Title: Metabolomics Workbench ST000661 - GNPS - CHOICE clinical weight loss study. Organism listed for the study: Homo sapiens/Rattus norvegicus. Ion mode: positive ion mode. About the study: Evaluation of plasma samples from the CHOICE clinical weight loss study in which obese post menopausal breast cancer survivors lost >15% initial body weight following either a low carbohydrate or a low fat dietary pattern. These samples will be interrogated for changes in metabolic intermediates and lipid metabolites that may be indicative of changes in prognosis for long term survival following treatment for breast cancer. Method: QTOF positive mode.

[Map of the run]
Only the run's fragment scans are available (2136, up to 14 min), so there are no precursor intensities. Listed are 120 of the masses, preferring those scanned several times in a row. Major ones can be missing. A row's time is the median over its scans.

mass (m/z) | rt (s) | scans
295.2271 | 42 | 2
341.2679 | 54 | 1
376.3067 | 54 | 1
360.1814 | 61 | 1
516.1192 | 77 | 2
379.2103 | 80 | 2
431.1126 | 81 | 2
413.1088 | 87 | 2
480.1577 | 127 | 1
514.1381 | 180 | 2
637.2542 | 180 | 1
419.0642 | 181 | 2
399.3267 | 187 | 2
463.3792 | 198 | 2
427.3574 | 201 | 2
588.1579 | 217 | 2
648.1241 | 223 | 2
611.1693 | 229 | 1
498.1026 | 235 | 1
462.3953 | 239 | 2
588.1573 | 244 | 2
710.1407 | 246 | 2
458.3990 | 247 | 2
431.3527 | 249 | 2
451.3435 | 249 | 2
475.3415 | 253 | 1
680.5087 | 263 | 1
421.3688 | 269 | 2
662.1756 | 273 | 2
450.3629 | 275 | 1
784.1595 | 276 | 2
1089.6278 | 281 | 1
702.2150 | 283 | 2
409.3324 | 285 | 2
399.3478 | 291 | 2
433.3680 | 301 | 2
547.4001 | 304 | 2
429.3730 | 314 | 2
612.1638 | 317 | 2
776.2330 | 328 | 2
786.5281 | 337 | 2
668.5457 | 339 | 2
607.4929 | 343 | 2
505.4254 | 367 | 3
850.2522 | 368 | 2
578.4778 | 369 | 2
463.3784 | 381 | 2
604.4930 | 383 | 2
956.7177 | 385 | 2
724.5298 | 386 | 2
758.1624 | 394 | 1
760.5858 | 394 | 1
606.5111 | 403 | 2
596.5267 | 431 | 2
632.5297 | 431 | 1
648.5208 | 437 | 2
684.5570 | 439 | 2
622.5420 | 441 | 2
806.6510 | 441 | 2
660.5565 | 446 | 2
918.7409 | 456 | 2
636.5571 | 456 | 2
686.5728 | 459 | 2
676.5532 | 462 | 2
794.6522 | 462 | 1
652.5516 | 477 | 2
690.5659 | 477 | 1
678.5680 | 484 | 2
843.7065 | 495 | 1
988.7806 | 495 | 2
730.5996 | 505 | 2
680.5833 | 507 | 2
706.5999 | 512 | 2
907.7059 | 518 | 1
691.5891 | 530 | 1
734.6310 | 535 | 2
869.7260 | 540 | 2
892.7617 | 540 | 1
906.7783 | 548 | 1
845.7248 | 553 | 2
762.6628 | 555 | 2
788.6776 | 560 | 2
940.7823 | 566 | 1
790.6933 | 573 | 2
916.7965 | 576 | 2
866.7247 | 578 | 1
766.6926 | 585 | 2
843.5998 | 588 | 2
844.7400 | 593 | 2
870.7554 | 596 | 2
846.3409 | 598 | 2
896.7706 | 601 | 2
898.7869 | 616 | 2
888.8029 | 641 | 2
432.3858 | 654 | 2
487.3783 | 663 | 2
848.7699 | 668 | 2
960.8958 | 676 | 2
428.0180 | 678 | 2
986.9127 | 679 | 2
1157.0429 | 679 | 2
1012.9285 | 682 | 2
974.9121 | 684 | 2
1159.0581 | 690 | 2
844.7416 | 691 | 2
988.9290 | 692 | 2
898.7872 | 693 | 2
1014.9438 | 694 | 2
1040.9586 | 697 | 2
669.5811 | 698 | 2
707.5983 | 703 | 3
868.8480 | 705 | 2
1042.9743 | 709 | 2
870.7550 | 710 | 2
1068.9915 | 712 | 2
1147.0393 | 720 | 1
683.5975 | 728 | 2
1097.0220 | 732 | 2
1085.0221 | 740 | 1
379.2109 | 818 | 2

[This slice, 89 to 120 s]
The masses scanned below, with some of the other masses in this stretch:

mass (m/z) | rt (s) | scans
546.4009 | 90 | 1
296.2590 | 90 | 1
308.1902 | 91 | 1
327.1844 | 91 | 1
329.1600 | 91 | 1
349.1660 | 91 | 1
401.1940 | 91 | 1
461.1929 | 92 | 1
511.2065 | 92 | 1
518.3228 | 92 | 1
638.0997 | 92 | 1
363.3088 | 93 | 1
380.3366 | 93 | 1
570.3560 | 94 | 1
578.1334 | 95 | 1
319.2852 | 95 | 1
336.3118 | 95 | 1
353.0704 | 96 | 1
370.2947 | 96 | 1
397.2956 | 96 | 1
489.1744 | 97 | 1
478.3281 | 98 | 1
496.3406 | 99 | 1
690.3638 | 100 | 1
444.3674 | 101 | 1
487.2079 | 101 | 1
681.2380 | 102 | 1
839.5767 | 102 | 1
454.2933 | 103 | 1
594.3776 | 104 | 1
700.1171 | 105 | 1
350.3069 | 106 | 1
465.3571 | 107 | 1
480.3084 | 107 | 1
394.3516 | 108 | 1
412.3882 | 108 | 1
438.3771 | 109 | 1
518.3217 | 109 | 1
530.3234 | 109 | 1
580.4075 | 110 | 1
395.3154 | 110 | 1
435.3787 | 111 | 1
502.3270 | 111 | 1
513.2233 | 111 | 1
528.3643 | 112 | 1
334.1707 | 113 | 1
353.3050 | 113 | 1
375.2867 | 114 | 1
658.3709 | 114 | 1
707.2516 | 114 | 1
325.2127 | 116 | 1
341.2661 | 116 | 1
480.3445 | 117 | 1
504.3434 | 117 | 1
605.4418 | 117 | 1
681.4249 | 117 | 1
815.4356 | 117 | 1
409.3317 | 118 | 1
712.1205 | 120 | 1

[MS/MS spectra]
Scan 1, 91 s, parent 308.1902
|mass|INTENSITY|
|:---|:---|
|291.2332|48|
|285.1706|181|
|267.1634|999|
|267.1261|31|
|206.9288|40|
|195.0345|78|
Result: Ranked ion formulas (unconfirmed): C14H30NO4S+ 0.09.

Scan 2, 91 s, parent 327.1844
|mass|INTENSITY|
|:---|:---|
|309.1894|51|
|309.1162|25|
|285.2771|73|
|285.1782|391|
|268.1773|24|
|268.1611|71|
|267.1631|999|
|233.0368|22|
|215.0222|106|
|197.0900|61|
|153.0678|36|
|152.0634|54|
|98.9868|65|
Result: Likely metal adduct ion.

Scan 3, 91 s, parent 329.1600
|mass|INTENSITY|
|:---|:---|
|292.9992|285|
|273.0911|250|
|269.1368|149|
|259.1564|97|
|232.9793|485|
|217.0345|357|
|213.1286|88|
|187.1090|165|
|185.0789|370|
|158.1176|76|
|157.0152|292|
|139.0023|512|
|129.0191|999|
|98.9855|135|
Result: Tentative composition C16H25O7+.

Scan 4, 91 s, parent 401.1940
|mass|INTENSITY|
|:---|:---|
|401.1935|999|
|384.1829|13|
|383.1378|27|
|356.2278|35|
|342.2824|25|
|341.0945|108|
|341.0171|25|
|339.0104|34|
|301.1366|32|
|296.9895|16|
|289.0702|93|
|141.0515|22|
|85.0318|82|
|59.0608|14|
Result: Tentative composition C21H30NaO6+.

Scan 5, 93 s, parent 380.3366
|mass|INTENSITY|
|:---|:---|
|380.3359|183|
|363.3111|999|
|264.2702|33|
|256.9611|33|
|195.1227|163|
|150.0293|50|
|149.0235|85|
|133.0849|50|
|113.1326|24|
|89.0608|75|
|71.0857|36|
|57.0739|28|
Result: [M+NH4]+ of C20H42O5; probably 3,6,9,12-Tetraoxatetracosan-1-ol, CCCCCCCCCCCCOCCOCCOCCOCCO or a near isomer. Class: Organooxygen compounds.
Fragment ions:
  380.3359 C20H46NO5+ (precursor)
  363.3111 C20H43O5+
  195.1227 C8H19O5+

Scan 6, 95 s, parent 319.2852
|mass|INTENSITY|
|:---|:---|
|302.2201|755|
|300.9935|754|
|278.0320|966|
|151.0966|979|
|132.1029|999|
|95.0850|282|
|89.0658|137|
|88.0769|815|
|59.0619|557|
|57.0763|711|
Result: Tentative composition C18H39O4+. This scan alone may not settle the call.

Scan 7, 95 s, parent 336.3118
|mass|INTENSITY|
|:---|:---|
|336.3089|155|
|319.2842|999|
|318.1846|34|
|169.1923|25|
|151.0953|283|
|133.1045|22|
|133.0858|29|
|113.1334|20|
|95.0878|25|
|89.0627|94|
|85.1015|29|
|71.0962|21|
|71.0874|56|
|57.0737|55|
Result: Tentative composition C18H42NO4+. This ion alone may not settle the call.
Fragment ions:
  336.3089 C18H42NO4+ (precursor)
  319.2842 C18H39O4+

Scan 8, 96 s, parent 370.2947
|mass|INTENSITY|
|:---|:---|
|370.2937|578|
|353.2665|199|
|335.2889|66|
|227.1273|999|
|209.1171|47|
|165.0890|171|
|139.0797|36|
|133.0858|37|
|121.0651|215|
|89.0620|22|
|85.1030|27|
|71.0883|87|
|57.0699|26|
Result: Tentative composition C21H40NO4+. This scan alone may not settle the call.
Fragment ions:
  370.2937 C21H40NO4+ (precursor)
  227.1273 C12H19O4+
  121.0651 C8H9O+
Ranked candidates for C21H36O4 [M+NH4]+:
  2-[2-[2-(4-nonylphenoxy)ethoxy]ethoxy]ethanol, CCCCCCCCCc1ccc(OCCOCCOCCO)cc1: 0.06
  CCCCCCC(C)(C)c1ccc(OCCOCCOCCO)cc1: 0.06
  other: 0.88

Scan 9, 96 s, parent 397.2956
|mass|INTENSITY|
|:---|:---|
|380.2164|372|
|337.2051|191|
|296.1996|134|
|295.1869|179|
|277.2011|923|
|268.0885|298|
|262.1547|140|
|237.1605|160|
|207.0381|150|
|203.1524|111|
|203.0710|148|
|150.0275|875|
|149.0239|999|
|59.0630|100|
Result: Tentative composition C23H41O5+.

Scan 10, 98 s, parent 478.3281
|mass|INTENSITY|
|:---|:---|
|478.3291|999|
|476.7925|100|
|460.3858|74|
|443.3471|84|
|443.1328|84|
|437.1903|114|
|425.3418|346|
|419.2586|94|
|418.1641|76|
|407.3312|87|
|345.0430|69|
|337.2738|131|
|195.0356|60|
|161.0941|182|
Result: Tentative composition C24H49NO6P+. This scan alone may not settle the call.

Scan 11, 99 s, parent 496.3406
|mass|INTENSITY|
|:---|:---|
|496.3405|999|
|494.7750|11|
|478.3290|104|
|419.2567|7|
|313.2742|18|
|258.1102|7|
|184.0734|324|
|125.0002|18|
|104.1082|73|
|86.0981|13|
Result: Level 3: LPC 16:0 | C24H50NO7P | [M+H]+.
Fragment ions:
  496.3405 C24H51NO7P+ (precursor)
  478.3290 C24H49NO6P+
  313.2742 C19H37O3+
  184.0734 C5H15NO4P+
  125.0002 C2H6O4P+

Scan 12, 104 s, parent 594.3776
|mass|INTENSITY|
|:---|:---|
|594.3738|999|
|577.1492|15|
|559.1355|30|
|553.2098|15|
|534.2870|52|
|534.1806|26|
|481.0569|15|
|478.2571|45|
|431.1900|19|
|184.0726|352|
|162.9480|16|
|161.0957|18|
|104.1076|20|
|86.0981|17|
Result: A weak lead: PC 21:1;O, C29H56NO9P, [M+H]+.
Fragment ions:
  594.3738 C29H57NO9P+ (precursor)
  478.2571 C22H41NO8P+
  184.0726 C5H15NO4P+
  161.0957 C11H13O+
  104.1076 C5H14NO+

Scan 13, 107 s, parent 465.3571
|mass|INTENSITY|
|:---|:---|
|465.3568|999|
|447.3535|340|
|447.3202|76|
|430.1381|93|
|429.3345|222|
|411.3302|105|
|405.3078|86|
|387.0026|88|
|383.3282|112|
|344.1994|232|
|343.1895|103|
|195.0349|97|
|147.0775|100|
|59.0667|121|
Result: Tentative composition C28H49O5+. This scan alone may not settle the call.

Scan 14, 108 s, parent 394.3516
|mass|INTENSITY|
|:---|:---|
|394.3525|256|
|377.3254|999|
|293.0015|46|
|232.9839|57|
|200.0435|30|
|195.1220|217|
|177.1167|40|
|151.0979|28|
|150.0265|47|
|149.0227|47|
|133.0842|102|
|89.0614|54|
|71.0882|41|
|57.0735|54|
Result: Tentative composition C21H48NO5+. This scan alone may not settle the call.
Fragment ions:
  394.3525 C21H48NO5+ (precursor)
  377.3254 C21H45O5+
  195.1220 C8H19O5+
Ranked candidates for C21H44O5 [M+NH4]+:
  2-[2-[2-(2-tridecoxyethoxy)ethoxy]ethoxy]ethanol, CCCCCCCCCCCCCOCCOCCOCCOCCO: 0.29
  2-[2-[2-[2-(11-methyldodecoxy)ethoxy]ethoxy]ethoxy]ethanol, CC(C)CCCCCCCCCCOCCOCCOCCOCCO: 0.05
  other: 0.66

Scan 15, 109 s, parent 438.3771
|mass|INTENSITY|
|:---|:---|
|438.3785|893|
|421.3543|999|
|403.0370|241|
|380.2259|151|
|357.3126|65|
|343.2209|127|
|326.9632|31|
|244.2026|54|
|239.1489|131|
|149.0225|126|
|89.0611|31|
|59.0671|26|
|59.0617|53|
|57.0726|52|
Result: Likely formula C23H48O6 ([M+NH4]+, ion C23H52NO6+). This scan alone may not settle the call.
Fragment ions:
  438.3785 C23H52NO6+ (precursor)
  421.3543 C23H49O6+
  239.1489 C10H23O6+

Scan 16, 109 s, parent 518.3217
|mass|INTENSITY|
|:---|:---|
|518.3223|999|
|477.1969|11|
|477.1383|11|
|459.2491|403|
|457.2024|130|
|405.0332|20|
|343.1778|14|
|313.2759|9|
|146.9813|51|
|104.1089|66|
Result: Likely the lipid LPC 16:0 (C24H50NO7P, [M+Na]+).
Fragment ions:
  518.3223 C24H50NNaO7P+ (precursor)
  459.2491 C21H41NaO7P+
  146.9813 C2H5NaO4P+

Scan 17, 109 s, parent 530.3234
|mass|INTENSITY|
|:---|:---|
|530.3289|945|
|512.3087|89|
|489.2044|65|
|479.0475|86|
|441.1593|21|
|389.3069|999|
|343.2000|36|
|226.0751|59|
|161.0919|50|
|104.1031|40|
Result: Lipid: LPE 22:4 (C27H48NO7P, [M+H]+).
Fragment ions:
  530.3289 C27H49NO7P+ (precursor)
  389.3069 C25H41O3+

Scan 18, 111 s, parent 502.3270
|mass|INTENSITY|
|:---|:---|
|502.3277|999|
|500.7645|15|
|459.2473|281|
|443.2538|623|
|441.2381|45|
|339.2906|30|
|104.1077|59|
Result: Likely the lipid LPC O-16:1 (C24H50NO6P, [M+Na]+).
Fragment ions:
  502.3277 C24H50NNaO6P+ (precursor)
  443.2538 C21H41NaO6P+
  339.2906 C21H39O3+
  104.1077 C5H14NO+

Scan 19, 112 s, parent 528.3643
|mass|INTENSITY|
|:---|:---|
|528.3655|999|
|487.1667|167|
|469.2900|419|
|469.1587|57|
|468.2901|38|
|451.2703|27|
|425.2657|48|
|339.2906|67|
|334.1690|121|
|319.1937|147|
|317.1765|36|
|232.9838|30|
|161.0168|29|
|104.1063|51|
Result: Neutral losses: C3H9N to 469.2900. Low-mass fragments fit 104.1063 C5H14NO+.

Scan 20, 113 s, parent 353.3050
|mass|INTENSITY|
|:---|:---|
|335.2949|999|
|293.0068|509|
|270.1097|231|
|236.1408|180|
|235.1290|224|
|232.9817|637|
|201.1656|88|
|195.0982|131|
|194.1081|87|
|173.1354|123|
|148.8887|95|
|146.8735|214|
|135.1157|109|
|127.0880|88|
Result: Tentative composition C22H41O3+.

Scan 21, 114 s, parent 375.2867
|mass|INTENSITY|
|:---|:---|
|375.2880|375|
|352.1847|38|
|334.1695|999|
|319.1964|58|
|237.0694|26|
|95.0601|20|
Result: The ion is C22H40NaO3+. This ion alone may not settle the call. Some main peaks are unassigned, so the spectrum may be mixed.

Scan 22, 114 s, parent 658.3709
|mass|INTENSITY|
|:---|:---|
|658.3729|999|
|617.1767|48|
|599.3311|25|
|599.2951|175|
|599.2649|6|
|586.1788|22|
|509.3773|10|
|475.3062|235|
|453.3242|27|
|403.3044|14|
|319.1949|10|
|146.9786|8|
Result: Tentative composition C31H58NNaO10P+.
Fragment ions:
  658.3729 C31H58NNaO10P+ (precursor)
  599.3311 C29H53NaO9P+
  599.2951 C28H49NaO10P+
  403.3044 C22H43O6+

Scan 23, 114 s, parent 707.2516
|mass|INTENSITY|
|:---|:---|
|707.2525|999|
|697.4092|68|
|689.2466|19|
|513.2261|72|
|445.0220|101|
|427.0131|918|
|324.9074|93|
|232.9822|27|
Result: Ranked ion formulas (unconfirmed): C27H48O19P+ 0.25.

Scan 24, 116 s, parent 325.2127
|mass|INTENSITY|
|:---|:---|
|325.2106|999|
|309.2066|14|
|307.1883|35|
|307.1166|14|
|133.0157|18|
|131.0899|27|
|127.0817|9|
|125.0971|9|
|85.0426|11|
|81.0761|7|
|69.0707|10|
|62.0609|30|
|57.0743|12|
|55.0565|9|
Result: Low-mass fragments fit 125.0971 C8H13O+, 69.0707 C5H9+, 62.0609 C2H8NO+.

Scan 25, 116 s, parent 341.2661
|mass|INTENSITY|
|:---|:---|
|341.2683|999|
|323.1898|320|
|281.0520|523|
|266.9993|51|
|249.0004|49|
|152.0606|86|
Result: Tentative composition C18H38NaO4+. This ion alone may not settle the call.

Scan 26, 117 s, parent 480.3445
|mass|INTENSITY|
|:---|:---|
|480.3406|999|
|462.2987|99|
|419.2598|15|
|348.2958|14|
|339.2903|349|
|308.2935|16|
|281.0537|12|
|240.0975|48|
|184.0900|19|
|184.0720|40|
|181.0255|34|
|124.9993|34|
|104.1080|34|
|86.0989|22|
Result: Low-mass fragments fit 104.1080 C5H14NO+. Ranked ion formulas (unconfirmed): C26H46N3O5+ 0.10. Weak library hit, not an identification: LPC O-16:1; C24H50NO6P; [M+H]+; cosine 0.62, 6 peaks.

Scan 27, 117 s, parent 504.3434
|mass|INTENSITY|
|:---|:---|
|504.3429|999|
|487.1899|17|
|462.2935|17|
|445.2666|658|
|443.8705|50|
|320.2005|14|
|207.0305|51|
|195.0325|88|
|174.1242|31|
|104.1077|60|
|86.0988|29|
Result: Tentative composition C24H52NNaO6P+.

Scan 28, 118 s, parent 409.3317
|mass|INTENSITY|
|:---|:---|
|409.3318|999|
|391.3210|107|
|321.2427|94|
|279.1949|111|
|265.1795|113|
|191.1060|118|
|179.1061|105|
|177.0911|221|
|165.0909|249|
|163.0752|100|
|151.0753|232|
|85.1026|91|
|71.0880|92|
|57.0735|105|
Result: Tentative composition C25H45O4+. This scan alone may not settle the call.
Fragment ions:
  409.3318 C25H45O4+ (precursor)
  391.3210 C25H43O3+
  321.2427 C20H33O3+
  279.1949 C17H27O3+
  265.1795 C16H25O3+
  191.1060 C12H15O2+
  179.1061 C11H15O2+
  177.0911 C11H13O2+
  165.0909 C10H13O2+
  163.0752 C10H11O2+
  151.0753 C9H11O2+

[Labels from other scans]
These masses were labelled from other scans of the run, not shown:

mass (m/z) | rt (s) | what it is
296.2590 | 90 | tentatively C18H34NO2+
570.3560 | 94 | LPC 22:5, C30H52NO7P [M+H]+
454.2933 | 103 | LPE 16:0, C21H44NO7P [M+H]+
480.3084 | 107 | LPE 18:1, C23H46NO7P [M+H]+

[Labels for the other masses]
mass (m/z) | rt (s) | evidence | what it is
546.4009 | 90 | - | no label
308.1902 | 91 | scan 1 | no label
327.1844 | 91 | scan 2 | probably a metal adduct ion
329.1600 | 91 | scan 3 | tentatively C16H25O7+
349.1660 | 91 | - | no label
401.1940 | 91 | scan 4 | tentatively C21H30NaO6+
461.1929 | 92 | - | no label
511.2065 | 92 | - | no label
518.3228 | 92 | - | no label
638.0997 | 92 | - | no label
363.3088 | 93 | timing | probably [M+H]+ of the molecule that gives 380.3366 (likely 3,6,9,12-Tetraoxatetracosan-1-ol or an isomer), usually a lab contaminant
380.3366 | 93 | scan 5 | likely 3,6,9,12-Tetraoxatetracosan-1-ol or an isomer, C20H42O5 [M+NH4]+, usually a lab contaminant
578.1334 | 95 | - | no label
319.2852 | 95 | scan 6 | tentatively C18H39O4+
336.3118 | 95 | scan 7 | tentatively C18H42NO4+
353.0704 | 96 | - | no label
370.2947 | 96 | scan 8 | tentatively C21H40NO4+
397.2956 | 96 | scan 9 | tentatively C23H41O5+
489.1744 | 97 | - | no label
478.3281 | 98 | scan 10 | tentatively C24H49NO6P+
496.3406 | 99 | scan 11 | LPC 16:0, C24H50NO7P [M+H]+
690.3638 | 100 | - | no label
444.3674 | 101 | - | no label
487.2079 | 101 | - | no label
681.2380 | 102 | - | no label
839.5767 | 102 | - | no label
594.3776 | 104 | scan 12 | tentatively PC 21:1;O, C29H56NO9P [M+H]+
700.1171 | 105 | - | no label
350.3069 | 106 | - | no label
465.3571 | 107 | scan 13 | tentatively C28H49O5+
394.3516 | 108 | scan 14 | tentatively C21H48NO5+
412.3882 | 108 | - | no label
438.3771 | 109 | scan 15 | probably C23H48O6 [M+NH4]+
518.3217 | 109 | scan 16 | likely LPC 16:0, C24H50NO7P [M+Na]+
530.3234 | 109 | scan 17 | LPE 22:4, C27H48NO7P [M+H]+
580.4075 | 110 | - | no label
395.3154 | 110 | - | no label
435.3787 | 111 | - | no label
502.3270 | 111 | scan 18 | likely LPC O-16:1, C24H50NO6P [M+Na]+
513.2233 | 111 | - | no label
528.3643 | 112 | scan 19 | no label
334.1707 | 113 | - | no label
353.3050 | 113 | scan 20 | tentatively C22H41O3+
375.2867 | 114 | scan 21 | probably C22H40NaO3+ (the spectrum may be mixed)
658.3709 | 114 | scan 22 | tentatively C31H58NNaO10P+
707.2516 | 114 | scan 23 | no label
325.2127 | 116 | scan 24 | no label
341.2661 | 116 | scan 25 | tentatively C18H38NaO4+
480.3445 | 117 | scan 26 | no label
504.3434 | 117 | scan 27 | tentatively C24H52NNaO6P+
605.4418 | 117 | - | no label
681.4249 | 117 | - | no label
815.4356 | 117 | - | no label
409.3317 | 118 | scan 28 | tentatively C25H45O4+
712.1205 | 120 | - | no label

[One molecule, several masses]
- At 93 s, 2 masses probably come from one molecule, likely 3,6,9,12-Tetraoxatetracosan-1-ol or an isomer (C20H42O5), usually a lab contaminant: 380.3366 [M+NH4]+ and 363.3088 [M+H]+.